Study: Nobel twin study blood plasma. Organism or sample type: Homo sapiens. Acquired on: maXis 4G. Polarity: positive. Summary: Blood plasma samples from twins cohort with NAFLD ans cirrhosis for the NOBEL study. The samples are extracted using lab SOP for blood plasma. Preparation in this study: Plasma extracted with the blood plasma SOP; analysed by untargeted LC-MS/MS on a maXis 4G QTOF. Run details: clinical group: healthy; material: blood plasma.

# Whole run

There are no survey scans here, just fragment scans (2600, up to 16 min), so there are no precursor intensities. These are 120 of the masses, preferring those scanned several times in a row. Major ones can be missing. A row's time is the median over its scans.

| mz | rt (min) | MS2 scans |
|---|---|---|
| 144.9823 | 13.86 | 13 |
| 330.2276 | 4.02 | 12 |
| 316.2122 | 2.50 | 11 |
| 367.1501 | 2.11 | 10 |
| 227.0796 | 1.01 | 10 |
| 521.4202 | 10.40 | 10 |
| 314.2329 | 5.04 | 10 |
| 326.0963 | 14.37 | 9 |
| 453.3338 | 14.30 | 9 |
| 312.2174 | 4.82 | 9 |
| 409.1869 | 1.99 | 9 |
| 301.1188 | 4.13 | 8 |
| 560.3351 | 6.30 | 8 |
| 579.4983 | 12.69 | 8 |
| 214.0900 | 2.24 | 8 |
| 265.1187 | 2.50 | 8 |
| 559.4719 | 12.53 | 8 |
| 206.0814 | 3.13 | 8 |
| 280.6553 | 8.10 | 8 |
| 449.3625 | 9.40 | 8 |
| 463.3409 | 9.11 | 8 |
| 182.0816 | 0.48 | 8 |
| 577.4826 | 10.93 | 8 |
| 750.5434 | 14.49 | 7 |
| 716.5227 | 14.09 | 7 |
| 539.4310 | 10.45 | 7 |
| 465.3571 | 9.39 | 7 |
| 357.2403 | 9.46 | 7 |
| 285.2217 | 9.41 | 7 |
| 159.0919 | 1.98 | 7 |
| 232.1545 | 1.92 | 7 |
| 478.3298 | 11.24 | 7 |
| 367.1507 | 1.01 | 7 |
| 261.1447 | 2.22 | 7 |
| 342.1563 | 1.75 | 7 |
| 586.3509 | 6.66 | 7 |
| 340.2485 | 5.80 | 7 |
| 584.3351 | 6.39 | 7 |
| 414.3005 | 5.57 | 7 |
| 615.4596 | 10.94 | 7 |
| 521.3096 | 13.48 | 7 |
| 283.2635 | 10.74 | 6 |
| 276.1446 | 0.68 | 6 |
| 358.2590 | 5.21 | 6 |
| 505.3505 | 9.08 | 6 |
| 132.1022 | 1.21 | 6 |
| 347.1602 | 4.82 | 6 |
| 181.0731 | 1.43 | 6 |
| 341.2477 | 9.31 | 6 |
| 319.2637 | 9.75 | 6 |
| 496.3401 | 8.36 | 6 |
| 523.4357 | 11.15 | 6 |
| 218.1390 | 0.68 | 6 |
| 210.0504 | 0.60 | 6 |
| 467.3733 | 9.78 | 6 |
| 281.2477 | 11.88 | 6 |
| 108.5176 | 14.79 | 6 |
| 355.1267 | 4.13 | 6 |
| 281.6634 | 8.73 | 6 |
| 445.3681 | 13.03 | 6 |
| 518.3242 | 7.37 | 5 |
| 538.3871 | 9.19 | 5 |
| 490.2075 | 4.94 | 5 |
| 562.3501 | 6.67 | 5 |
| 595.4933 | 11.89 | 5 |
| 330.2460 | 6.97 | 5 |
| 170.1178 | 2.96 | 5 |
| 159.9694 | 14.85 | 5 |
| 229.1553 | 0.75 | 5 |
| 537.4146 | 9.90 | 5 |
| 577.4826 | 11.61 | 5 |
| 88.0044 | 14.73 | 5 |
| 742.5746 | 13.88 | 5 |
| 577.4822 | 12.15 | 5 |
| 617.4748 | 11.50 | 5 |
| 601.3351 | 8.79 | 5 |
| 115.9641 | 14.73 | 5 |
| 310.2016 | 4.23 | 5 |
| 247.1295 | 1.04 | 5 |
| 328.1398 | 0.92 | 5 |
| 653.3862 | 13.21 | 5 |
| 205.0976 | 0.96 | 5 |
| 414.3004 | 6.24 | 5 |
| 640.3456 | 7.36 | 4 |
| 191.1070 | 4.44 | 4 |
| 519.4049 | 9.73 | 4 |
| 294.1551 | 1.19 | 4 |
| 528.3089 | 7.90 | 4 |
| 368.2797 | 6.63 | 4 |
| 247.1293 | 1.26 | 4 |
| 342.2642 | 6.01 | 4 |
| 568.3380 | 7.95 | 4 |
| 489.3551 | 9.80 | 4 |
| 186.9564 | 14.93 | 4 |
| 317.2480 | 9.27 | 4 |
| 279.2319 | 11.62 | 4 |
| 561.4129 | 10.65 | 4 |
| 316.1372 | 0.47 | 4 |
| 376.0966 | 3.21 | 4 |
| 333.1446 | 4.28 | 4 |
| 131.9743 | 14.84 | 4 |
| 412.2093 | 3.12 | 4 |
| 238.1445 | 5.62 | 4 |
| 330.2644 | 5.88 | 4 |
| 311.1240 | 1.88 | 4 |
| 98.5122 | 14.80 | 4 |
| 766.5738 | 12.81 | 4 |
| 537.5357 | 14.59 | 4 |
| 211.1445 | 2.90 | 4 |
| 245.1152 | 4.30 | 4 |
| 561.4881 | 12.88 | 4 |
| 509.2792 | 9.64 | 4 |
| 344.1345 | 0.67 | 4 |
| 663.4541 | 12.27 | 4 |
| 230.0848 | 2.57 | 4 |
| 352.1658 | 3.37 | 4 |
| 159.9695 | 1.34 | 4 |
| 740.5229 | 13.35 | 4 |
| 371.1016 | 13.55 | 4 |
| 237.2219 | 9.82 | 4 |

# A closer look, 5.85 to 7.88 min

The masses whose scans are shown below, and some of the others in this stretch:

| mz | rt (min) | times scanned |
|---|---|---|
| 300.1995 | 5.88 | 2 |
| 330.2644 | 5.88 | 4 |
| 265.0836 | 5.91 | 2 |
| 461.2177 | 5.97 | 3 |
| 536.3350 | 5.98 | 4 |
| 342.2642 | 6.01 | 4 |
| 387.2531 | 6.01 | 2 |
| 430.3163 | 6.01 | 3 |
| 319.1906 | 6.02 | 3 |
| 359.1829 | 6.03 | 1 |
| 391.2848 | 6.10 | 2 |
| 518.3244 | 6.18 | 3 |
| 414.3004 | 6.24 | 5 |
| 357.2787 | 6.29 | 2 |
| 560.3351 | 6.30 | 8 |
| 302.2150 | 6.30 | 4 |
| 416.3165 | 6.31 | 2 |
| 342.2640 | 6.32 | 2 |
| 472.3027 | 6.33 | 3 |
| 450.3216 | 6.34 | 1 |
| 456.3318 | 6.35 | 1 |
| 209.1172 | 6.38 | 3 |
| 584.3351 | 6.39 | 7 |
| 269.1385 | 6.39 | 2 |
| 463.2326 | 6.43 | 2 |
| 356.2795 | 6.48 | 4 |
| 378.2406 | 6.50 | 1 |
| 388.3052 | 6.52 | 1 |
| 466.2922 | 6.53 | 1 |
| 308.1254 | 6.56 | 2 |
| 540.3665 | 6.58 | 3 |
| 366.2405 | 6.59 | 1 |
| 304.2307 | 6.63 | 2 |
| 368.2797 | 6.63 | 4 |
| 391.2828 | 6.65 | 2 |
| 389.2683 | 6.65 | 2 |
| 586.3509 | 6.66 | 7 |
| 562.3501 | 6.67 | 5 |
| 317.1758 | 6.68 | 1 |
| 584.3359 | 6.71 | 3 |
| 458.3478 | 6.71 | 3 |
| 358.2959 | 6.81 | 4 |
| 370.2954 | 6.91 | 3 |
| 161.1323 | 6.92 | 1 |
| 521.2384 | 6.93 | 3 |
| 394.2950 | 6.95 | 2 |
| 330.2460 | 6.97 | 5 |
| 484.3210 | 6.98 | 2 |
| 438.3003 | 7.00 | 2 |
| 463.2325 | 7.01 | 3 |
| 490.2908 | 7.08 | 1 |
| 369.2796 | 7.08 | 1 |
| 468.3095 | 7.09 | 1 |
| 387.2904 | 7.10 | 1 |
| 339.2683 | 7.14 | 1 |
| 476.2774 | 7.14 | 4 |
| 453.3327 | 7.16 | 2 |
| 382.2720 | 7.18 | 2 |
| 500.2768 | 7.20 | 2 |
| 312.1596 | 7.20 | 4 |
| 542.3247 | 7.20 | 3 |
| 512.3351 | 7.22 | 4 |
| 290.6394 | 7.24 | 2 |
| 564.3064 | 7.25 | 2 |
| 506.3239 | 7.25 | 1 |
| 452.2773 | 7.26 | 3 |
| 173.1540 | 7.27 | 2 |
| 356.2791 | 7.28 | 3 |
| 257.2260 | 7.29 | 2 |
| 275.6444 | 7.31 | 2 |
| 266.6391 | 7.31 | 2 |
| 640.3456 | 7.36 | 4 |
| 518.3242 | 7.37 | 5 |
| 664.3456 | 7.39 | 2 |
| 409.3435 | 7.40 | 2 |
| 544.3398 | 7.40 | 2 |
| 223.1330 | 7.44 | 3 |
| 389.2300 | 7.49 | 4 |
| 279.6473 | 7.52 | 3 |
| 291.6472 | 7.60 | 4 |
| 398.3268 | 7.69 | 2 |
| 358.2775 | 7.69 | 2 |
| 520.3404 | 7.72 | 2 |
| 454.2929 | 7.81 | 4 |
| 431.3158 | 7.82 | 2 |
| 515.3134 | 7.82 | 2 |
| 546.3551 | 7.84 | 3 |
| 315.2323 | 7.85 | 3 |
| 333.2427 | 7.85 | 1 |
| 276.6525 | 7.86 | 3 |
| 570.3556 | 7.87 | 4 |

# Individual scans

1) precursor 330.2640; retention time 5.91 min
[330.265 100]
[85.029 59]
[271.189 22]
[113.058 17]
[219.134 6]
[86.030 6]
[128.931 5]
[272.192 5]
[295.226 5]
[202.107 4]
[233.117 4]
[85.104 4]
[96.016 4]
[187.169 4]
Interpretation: Composition C18H36NO4+; not identified further. Likely class: Fatty Acyls.

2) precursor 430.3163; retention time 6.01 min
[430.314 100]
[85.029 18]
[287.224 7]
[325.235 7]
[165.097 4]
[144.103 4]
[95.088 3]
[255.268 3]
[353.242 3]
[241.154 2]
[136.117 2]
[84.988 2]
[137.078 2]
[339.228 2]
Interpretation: Fragments are those of a acylcarnitine. Mass fits CAR 16:1;O2, C23H43NO6, as [M+H]+. The places of the oxygens and of any double bond are not determined.

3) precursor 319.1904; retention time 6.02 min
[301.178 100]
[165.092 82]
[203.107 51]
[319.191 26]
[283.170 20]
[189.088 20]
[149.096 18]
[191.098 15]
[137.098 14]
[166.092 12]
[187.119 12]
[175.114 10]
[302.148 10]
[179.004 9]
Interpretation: Losses from the precursor: 2 H2O to 283.170. Composition C19H27O4+; not identified further.

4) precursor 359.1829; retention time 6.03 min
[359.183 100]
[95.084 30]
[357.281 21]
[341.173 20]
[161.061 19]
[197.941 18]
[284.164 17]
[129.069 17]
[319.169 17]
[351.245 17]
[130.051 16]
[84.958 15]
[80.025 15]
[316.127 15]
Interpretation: Losses from the precursor: H2O to 341.173. Ion formula probably C19H28NaO5+.

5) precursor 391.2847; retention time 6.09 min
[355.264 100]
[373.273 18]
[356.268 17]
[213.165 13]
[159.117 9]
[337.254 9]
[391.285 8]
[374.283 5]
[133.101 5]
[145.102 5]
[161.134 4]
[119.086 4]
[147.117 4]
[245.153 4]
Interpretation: Putatively cholic acid (C24H40O5, [M+H-H2O]+): CC(CCC(=O)O)C1CCC2C3C(O)CC4CC(O)CCC4(C)C3CC(O)C12C The isomer CC(CCC(=O)O)C1CCC2(O)C3C(O)CC4CC(O)CCC4(C)C3CCC12C fits about as well. Compound class: Lipids and lipid-like molecules > Steroids and steroid derivatives.

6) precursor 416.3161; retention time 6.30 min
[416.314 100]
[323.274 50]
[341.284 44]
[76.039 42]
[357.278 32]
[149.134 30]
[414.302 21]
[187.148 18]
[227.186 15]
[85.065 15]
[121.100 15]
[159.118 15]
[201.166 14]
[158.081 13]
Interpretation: Losses from the precursor: C2H5NO2 to 341.284. Composition C26H42NO3+; not identified further.

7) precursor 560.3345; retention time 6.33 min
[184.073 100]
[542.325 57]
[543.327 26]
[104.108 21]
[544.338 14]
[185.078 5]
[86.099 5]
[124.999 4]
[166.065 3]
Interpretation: Losses from the precursor: H2O to 542.325. Probably LPC 20:4;O, C28H50NO8P, as [M+H]+.

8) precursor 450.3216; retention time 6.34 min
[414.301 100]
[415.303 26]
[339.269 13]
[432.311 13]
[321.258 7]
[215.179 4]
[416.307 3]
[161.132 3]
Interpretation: Neutral formula C26H43NO5 ([M+H]+); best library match Glycoursodeoxycholic acid, SMILES CC(CCC(=O)NCC(=O)O)C1CCC2C3C(O)CC4CC(O)CCC4(C)C3CCC12C. Alternative with the same formula: Glycohyodeoxycholic acid (CC(CCC(=O)NCC(=O)O)C1CCC2C3CC(O)C4CC(O)CCC4(C)C3CCC12C). (Steroids and steroid derivatives)

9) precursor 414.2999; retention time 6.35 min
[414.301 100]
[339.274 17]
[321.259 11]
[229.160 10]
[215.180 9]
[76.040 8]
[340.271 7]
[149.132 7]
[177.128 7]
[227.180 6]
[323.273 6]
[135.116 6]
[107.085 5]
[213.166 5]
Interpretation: Composition C26H40NO3+; not identified further. May be an in-source fragment.

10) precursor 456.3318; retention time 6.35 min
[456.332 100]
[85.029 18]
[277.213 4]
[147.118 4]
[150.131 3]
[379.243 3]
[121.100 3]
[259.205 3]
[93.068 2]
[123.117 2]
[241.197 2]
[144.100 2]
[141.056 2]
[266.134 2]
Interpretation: Ion formula probably C25H46NO6+.

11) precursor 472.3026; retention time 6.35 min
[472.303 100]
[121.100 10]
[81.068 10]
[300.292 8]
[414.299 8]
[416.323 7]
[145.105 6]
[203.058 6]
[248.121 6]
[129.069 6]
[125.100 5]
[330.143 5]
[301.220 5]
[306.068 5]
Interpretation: Elutes with scan 8, and the two masses fit one molecule, C26H43NO5, as [M+H]+ there and [M+Na]+ here. The ion is then C26H43NNaO5+.

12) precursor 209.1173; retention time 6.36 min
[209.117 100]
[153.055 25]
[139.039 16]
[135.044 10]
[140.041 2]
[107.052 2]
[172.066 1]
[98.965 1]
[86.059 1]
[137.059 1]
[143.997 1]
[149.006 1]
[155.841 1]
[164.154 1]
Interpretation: Losses from the precursor: C4H8 to 153.055. Composition C12H17O3+; not identified further. A better scan would help confirm this.
Ranked candidates for C12H16O3 [M+H]+: 1-(2,4-dihydroxyphenyl)-3-methylpentan-1-one, CCC(C)CC(=O)c1ccc(O)cc1O (19%); 1-(2,4-dihydroxyphenyl)-3,3-dimethylbutan-1-one, CC(C)(C)CC(=O)c1ccc(O)cc1O (3%); none of these (78%)

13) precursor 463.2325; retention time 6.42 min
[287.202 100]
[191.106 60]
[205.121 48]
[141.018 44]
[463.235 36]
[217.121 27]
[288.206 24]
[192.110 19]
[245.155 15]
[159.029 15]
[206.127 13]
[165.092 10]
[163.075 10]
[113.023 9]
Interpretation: Composition C25H35O8+; not identified further.

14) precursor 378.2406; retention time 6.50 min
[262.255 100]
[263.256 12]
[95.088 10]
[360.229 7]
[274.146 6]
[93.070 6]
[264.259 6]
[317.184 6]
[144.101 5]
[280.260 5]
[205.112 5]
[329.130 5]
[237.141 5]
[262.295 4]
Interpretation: Composition C18H37NO5P+; not identified further. Much of the strong signal is not assigned to this ion.

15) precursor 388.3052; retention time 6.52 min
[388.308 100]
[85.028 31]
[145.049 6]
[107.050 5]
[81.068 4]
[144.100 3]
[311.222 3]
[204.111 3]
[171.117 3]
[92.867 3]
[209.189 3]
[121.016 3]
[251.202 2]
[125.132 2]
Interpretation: Ion formula probably C21H42NO5+. A better scan would help confirm this.

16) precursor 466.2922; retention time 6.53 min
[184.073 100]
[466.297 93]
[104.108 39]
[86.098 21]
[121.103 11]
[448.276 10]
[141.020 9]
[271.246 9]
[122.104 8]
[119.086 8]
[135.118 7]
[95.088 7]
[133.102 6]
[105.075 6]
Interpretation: Lipid: LPC 14:1 (C22H44NO7P, [M+H]+). Double-bond position and branching are not determined.

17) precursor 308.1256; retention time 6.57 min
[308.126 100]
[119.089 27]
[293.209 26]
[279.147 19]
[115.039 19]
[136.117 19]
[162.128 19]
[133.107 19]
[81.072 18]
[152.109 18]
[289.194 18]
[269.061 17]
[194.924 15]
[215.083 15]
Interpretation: Composition C17H19NNaO3+; not identified further. Another ion of the same compound would help confirm this. Much of the strong signal is not assigned to this ion.

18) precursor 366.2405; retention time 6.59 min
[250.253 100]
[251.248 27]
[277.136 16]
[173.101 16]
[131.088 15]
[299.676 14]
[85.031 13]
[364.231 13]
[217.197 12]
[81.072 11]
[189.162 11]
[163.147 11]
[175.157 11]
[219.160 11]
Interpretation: Ion formula probably C17H37NO5P+. Much of the strong signal is not assigned to this ion.

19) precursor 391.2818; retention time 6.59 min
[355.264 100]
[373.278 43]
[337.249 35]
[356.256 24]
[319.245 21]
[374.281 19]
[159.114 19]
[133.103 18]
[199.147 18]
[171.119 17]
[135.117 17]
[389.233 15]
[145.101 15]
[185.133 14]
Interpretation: Losses from the precursor: 3 H2O to 337.249. Small ions: 145.101 C11H13+, 135.117 C10H15+.

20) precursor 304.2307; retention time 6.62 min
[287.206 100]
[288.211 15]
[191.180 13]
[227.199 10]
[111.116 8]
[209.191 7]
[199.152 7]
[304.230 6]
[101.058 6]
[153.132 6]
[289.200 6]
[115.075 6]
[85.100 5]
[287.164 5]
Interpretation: Ion formula probably C16H34NO2S+. A better scan would help confirm this.

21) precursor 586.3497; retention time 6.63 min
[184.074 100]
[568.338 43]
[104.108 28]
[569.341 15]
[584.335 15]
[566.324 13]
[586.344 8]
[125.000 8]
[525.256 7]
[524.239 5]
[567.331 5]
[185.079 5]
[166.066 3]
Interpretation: Losses from the precursor: H2O to 568.338. Ion C30H53NO8P+, likely [M+H]+ of C30H52NO8P; structure open. Likely class: Glycerophospholipids.

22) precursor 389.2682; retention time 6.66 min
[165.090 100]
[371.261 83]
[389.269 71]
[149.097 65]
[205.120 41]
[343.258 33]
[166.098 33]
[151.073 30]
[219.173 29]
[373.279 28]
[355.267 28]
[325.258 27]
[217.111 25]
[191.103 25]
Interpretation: Ion formula probably C24H37O4+.

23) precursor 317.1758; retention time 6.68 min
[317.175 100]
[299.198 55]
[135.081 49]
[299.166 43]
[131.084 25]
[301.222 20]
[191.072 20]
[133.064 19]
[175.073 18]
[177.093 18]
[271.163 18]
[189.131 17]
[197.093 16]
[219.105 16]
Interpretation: Losses from the precursor: H2O to 299.166. Small ions: 135.081 C9H11O+.

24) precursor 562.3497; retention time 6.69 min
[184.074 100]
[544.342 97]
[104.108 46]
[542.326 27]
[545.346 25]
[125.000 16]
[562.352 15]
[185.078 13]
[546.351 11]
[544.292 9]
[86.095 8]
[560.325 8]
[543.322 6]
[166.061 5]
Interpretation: Probably PC 20:2, C28H52NO8P, as [M+H]+.

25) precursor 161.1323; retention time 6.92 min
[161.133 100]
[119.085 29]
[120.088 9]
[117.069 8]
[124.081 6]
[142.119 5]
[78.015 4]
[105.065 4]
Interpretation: Losses from the precursor: C3H6 to 119.085. Ion formula probably C12H17+.

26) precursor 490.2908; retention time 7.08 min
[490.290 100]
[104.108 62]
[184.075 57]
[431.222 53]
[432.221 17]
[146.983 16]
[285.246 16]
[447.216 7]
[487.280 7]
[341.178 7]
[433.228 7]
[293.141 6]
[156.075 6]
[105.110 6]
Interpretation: Composition C22H46NNaO7P+; not identified further. Likely class: Glycerophospholipids.

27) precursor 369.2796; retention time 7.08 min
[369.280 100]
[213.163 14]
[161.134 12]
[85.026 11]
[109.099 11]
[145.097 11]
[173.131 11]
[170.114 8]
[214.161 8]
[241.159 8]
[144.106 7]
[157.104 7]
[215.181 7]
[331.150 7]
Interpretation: Ion formula probably C25H37O2+.

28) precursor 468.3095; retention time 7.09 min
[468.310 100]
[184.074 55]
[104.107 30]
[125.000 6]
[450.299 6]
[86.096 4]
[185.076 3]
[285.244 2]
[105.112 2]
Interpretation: lysophosphatidylcholine; LPC 14:0; C22H46NO7P; [M+H]+.

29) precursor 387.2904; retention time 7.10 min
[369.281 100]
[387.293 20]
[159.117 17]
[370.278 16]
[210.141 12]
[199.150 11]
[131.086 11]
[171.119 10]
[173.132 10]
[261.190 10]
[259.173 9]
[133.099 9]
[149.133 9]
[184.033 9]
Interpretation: Ion formula probably C25H39O3+.

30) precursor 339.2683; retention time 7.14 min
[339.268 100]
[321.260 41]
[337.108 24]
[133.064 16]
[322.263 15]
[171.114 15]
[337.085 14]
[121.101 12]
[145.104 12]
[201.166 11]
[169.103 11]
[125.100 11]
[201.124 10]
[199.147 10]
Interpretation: Ion formula probably C24H35O+. Another ion of the same compound would help confirm this.

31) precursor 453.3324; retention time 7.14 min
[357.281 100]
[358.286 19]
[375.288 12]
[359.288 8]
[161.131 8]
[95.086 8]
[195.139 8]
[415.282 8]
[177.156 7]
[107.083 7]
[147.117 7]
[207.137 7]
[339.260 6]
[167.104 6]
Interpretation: Small ions: 147.117 C11H15+, 95.086 C7H11+.

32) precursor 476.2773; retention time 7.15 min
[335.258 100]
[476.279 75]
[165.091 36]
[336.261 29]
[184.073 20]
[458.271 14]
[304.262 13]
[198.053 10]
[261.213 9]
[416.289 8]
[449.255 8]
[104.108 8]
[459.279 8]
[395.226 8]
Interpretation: Composition C23H43NO7P+; not identified further. Likely class: Glycerophospholipids.

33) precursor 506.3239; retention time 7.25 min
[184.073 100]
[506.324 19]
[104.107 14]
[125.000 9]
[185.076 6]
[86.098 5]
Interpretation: Lipid: LPC 17:2 (C25H48NO7P, [M+H]+).

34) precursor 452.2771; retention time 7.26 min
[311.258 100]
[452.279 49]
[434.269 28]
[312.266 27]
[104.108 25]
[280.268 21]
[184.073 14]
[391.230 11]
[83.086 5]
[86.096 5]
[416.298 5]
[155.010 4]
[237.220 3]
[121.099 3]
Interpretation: Composition C21H43NO7P+; not identified further. Likely class: Glycerophospholipids.

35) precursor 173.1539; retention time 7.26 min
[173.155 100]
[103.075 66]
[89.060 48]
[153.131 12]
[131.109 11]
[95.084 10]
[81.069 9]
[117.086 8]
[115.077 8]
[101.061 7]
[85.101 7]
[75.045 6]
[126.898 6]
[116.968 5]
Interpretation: Ion C10H21O2+, likely [M+H]+ of C10H20O2; structure open.
Ranked candidates for C10H20O2 [M+H]+: Capric acid, CCCCCCCCCC(=O)O (33%); Methyl nonanoate, CCCCCCCCC(=O)OC (26%); none of these (41%)

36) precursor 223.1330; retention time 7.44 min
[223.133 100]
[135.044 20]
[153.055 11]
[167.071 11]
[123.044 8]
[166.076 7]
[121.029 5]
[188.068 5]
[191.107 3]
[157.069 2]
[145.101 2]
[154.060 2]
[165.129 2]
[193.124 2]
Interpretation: Composition C13H19O3+; not identified further.

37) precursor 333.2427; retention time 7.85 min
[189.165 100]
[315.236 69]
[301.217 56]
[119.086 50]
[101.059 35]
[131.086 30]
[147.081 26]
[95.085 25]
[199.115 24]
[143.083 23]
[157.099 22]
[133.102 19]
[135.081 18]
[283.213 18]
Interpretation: Composition C21H33O3+; not identified further.
Ranked candidates: 17alpha-hydroxypregnenolone, CC(=O)C1(O)CCC2C3CC=C4CC(O)CCC4(C)C3CCC21C as [M+H]+ (9%); 5-trans U-46619, CCCCCC(O)C=CC1C2CC(CO2)C1CC=CCCCC(=O)O as [M+H-H2O]+ (5%); CCCCCC=CCC1C=CC(=O)C1CC=CCCCC(=O)OC as [M+H]+ (4%); none of these (82%)

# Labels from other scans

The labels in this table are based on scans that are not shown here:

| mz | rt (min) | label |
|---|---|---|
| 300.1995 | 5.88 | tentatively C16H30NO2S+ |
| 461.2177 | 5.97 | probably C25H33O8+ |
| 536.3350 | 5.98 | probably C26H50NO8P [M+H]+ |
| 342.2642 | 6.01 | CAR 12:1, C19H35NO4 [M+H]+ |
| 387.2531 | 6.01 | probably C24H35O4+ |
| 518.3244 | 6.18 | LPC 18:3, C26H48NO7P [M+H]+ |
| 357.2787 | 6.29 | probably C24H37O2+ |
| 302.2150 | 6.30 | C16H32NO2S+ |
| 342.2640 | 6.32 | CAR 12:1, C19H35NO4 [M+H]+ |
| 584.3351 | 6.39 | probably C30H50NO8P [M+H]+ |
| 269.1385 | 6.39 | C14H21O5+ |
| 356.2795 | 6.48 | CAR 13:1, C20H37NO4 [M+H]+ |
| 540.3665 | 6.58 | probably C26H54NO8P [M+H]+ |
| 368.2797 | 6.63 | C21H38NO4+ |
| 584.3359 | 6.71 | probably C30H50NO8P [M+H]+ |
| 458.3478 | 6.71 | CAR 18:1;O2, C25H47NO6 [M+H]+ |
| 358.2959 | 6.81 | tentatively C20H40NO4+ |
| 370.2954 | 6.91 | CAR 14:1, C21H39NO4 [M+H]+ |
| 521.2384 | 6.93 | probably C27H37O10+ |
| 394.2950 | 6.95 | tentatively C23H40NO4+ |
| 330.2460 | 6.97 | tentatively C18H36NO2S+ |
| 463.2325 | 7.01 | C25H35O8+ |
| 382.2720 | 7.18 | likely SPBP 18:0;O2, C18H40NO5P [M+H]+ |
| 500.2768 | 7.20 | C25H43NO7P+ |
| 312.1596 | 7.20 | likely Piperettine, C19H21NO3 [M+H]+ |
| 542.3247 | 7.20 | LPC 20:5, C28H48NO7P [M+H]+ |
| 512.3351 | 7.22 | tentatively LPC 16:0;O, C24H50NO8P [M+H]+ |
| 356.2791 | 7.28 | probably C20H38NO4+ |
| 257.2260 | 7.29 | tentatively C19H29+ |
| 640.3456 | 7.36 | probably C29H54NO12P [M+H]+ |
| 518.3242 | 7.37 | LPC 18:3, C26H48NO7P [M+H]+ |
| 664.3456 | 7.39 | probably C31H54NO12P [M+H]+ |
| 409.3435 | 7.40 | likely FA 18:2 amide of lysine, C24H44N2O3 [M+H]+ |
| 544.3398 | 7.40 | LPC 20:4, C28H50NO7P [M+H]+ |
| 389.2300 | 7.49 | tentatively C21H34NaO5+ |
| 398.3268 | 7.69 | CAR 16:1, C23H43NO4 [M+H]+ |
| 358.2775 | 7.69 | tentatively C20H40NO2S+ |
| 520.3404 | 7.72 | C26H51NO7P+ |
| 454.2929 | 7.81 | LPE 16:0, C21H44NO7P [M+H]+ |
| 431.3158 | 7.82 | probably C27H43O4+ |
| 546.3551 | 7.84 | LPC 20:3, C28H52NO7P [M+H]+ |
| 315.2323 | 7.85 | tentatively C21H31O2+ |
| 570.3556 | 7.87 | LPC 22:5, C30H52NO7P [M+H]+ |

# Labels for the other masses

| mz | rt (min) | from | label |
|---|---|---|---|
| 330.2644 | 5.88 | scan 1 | C18H36NO4+ |
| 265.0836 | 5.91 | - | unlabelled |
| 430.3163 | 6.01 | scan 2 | CAR 16:1;O2, C23H43NO6 [M+H]+ |
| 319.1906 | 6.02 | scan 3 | probably C19H27O4+ |
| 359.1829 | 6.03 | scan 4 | tentatively C19H28NaO5+ |
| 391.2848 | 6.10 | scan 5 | putatively cholic acid or an isomer, C24H40O5 [M+H-H2O]+ |
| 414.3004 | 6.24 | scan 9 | probably C26H40NO3+ |
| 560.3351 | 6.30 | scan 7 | likely LPC 20:4;O, C28H50NO8P [M+H]+ |
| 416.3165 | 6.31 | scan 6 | probably C26H42NO3+ |
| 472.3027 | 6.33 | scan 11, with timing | probably [M+Na]+ of the molecule that gives 450.3216 (putatively Glycoursodeoxycholic acid or an isomer) |
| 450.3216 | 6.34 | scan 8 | putatively Glycoursodeoxycholic acid or an isomer, C26H43NO5 [M+H]+ |
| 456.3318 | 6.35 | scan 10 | tentatively C25H46NO6+ |
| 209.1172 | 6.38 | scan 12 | probably C12H17O3+ |
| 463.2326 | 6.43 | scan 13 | probably C25H35O8+ |
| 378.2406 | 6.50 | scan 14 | probably C18H37NO5P+ (the spectrum may be mixed) |
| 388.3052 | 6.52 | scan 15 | tentatively C21H42NO5+ |
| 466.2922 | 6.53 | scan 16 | LPC 14:1, C22H44NO7P [M+H]+ |
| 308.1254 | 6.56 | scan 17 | probably C17H19NNaO3+ (the spectrum may be mixed) |
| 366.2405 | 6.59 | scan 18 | tentatively C17H37NO5P+ (the spectrum may be mixed) |
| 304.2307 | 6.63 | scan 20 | tentatively C16H34NO2S+ |
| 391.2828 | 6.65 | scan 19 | unlabelled |
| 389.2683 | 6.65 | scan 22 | tentatively C24H37O4+ |
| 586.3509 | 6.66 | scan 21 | probably C30H52NO8P [M+H]+ |
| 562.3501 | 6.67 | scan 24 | likely PC 20:2, C28H52NO8P [M+H]+ |
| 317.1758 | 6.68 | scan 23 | unlabelled |
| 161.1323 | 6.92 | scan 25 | tentatively C12H17+ |
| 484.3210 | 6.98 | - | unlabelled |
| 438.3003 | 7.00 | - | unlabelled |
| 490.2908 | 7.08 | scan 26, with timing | probably [M+Na]+ of the molecule that gives 468.3095 (LPC 14:0) |
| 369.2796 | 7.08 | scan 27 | tentatively C25H37O2+ |
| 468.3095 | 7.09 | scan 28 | LPC 14:0, C22H46NO7P [M+H]+ |
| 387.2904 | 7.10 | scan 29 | tentatively C25H39O3+ |
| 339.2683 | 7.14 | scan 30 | tentatively C24H35O+ |
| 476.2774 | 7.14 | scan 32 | C23H43NO7P+ |
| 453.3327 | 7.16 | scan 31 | unlabelled |
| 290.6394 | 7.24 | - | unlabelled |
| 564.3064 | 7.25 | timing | probably [M+Na]+ of the molecule that gives 542.3247 (LPC 20:5) |
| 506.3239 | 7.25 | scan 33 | LPC 17:2, C25H48NO7P [M+H]+ |
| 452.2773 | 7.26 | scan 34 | C21H43NO7P+ |
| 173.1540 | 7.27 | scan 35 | probably C10H20O2 [M+H]+ |
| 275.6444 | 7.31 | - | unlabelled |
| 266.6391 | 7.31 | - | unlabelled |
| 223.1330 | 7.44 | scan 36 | C13H19O3+ |
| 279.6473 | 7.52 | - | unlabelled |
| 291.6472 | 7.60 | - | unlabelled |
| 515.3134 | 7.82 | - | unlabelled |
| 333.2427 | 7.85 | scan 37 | C21H33O3+ |
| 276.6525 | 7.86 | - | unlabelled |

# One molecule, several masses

- At 6.34 min, 2 masses probably come from one molecule, putatively Glycoursodeoxycholic acid or an isomer (C26H43NO5): 450.3216 [M+H]+ and 472.3027 [M+Na]+.
- At 7.09 min, 2 masses probably come from one molecule, LPC 14:0 (C22H46NO7P): 468.3095 [M+H]+ and 490.2908 [M+Na]+.
- At 7.20 min, 2 masses probably come from one molecule, LPC 20:5 (C28H48NO7P): 542.3247 [M+H]+ and 564.3064 [M+Na]+.